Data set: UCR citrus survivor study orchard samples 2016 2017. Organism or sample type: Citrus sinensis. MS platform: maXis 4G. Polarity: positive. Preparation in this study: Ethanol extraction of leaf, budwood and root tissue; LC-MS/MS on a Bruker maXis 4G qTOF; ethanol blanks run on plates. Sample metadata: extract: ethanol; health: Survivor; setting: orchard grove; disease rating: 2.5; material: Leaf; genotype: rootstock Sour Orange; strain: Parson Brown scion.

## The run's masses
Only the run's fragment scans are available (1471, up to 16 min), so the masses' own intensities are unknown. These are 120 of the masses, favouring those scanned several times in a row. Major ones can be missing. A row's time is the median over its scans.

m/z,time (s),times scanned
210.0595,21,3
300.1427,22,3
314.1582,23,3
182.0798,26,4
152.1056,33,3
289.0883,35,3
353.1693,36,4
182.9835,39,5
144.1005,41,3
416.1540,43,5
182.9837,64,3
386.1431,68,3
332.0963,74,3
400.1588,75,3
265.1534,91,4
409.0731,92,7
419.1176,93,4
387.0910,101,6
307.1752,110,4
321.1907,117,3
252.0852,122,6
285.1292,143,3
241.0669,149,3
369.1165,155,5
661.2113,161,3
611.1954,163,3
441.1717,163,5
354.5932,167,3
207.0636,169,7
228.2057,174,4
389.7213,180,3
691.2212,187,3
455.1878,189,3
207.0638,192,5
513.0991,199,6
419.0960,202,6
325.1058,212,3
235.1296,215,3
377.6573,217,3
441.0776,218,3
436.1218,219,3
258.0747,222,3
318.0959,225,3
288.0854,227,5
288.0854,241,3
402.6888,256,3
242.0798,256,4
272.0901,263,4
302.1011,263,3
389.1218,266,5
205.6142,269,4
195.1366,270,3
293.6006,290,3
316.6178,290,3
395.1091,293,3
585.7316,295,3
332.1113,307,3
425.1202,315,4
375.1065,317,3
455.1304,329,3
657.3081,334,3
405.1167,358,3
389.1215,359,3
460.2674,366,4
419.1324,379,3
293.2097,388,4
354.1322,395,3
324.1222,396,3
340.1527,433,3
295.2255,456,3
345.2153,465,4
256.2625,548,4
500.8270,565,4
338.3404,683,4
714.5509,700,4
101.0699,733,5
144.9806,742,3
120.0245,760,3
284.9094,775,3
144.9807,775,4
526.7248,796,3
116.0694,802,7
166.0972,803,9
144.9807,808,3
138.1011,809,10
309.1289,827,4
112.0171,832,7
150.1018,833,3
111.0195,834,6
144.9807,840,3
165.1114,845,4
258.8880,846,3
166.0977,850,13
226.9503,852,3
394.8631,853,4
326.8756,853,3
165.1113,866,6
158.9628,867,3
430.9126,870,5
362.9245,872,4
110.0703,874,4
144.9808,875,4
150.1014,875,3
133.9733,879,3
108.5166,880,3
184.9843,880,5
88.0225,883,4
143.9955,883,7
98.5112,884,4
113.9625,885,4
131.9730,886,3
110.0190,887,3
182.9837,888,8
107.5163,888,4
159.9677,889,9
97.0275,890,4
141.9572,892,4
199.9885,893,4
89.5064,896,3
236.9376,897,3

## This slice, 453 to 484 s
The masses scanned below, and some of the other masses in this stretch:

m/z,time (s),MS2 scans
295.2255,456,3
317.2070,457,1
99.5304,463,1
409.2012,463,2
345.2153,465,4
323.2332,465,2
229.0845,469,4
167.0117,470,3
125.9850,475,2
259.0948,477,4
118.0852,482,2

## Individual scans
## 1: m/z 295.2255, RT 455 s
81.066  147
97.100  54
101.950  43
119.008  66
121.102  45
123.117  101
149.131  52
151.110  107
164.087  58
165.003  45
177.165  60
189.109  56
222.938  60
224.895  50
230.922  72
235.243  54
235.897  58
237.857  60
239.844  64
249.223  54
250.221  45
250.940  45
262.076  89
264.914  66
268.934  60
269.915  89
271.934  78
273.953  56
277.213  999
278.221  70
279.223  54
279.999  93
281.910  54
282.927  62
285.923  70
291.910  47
The ion is C18H31O3+. Confidence 1.00.
Annotated peaks:
- m/z 97.100 C7H13+
- m/z 149.131 C11H17+
- m/z 151.110 C10H15O+
- m/z 277.213 C18H29O2+

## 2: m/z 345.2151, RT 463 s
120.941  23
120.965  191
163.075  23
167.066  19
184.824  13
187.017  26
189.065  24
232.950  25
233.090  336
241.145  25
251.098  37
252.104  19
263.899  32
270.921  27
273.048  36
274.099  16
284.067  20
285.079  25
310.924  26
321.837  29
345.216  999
[M+Na]+ of C16H35O4P, probably Bis(2-ethylhexyl) phosphate, CCCCC(CC)COP(=O)(O)OCC(CC)CCCC. Confidence 0.83. Class: Organic phosphoric acids and derivatives.
Annotated peaks:
- m/z 233.090 C8H19NaO4P+
- m/z 345.216 C16H35NaO4P+ precursor
Structure candidates for C16H35O4P [M+Na]+, most likely first:
- Bis(2-ethylhexyl) phosphate, CCCCC(CC)COP(=O)(O)OCC(CC)CCCC: 0.83
- not listed: 0.17

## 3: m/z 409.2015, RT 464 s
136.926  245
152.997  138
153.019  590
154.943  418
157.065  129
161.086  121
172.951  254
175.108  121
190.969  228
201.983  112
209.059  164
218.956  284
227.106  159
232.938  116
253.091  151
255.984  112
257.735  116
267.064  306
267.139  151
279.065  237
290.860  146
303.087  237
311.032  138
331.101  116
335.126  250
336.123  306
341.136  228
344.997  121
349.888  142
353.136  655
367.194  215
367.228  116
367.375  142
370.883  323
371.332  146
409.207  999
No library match. No confident formula. Mass differences fit C4H8 to 353.136, C5H8 to 341.136.

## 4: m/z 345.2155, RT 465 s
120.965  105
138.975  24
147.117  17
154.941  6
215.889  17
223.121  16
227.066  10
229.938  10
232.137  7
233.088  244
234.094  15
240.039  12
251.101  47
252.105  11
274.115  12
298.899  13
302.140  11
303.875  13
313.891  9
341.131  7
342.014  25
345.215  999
[M+Na]+ of C16H35O4P, probably Bis(2-ethylhexyl) phosphate, CCCCC(CC)COP(=O)(O)OCC(CC)CCCC. Confidence 0.84. Class: Organic phosphoric acids and derivatives.
Annotated peaks:
- m/z 233.088 C8H19NaO4P+
- m/z 345.215 C16H35NaO4P+ precursor
Structure candidates for C16H35O4P [M+Na]+, most likely first:
- Bis(2-ethylhexyl) phosphate, CCCCC(CC)COP(=O)(O)OCC(CC)CCCC: 0.84
- not listed: 0.16

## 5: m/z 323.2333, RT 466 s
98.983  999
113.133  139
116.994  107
Elutes with scan 2, and the two masses fit one molecule, C16H35O4P, as [M+Na]+ there and [M+H]+ here. Tentatively Bis(2-ethylhexyl) phosphate, CCCCC(CC)COP(=O)(O)OCC(CC)CCCC (C16H35O4P, [M+H]+). Confidence 0.62. Class: Organic phosphoric acids and derivatives.
Annotated peaks:
- m/z 98.983 H4O4P+
- m/z 113.133 C8H17+
Structure candidates for C16H35O4P [M+H]+, most likely first:
- Bis(2-ethylhexyl) phosphate, CCCCC(CC)COP(=O)(O)OCC(CC)CCCC: 0.62
- not listed: 0.38

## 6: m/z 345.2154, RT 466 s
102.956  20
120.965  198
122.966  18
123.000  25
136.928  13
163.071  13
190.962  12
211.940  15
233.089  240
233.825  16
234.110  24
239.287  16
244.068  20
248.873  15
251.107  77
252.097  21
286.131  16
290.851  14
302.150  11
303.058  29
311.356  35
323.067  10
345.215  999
[M+Na]+ of C16H35O4P; a weak lead is Bis(2-ethylhexyl) phosphate, CCCCC(CC)COP(=O)(O)OCC(CC)CCCC or something close to it.

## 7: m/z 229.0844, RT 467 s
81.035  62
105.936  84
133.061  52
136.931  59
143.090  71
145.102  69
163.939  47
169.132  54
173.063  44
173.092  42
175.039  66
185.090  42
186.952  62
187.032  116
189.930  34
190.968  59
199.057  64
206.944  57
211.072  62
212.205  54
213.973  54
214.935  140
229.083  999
Ion formula probably C14H13O3+.

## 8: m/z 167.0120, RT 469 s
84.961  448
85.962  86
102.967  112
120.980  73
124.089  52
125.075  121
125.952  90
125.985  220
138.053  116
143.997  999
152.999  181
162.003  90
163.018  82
Likely calcium adduct ion: CaC5H7N2O2+. A better scan would help confirm this. Confidence 0.79.

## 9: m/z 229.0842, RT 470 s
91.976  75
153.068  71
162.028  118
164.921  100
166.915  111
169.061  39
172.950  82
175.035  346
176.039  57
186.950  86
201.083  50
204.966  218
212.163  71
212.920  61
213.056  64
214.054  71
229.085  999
Ion formula probably C14H13O3+. A better scan would help confirm this.

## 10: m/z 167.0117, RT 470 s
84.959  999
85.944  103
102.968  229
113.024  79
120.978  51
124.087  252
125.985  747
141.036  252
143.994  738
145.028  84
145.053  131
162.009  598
Reads as inorganic or metal-containing ion. Confidence 0.80.

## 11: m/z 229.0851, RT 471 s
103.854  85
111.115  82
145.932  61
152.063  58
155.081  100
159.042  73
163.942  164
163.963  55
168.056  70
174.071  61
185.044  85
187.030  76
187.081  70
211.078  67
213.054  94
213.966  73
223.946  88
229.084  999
C14H13O3+; most likely C14H12O3 as [M+H]+. No structure assigned.

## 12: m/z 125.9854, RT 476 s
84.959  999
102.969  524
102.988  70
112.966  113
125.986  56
Likely calcium adduct ion: CaC3H4NO2+. A better scan would help confirm this. Confidence 0.85.

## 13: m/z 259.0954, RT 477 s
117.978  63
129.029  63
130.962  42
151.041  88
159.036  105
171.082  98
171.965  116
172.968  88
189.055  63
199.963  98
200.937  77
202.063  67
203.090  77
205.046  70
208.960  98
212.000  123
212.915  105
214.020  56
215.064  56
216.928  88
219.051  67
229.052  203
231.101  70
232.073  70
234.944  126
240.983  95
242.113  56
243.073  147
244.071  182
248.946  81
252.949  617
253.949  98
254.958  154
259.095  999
The ion is C15H15O4+. A better scan would help confirm this.

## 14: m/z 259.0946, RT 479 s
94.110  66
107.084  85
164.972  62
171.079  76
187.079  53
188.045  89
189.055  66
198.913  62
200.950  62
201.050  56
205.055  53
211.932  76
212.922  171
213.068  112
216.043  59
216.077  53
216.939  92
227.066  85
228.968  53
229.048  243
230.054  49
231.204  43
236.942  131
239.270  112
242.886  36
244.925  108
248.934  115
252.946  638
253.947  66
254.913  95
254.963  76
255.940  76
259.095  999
The ion is C15H15O4+. A better scan would help confirm this.

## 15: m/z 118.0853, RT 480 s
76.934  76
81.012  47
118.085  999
Ion formula probably C5H12NO2+. A better scan would help confirm this.

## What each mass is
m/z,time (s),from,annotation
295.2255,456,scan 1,C18H31O3+
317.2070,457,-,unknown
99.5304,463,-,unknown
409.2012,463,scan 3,unknown
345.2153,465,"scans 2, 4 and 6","likely Bis(2-ethylhexyl) phosphate, C16H35O4P [M+Na]+, usually a lab contaminant"
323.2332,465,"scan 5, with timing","probably [M+H]+ of the molecule that gives 345.2153 (likely Bis(2-ethylhexyl) phosphate), usually a lab contaminant"
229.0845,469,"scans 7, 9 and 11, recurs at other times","probably C14H12O3 [M+H]+ (perhaps background, or a peak's tail)"
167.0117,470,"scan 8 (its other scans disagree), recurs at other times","probably a calcium adduct ion (perhaps background, or a peak's tail)"
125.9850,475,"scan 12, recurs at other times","probably a calcium adduct ion (perhaps background, or a peak's tail)"
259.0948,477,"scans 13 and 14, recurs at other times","probably C15H15O4+ (perhaps background, or a peak's tail)"
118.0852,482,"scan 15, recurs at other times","tentatively C5H12NO2+ (perhaps background, or a peak's tail)"

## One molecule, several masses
- At 465 s, 2 masses probably come from one molecule, likely Bis(2-ethylhexyl) phosphate (C16H35O4P), usually a lab contaminant: 345.2153 [M+Na]+ and 323.2332 [M+H]+.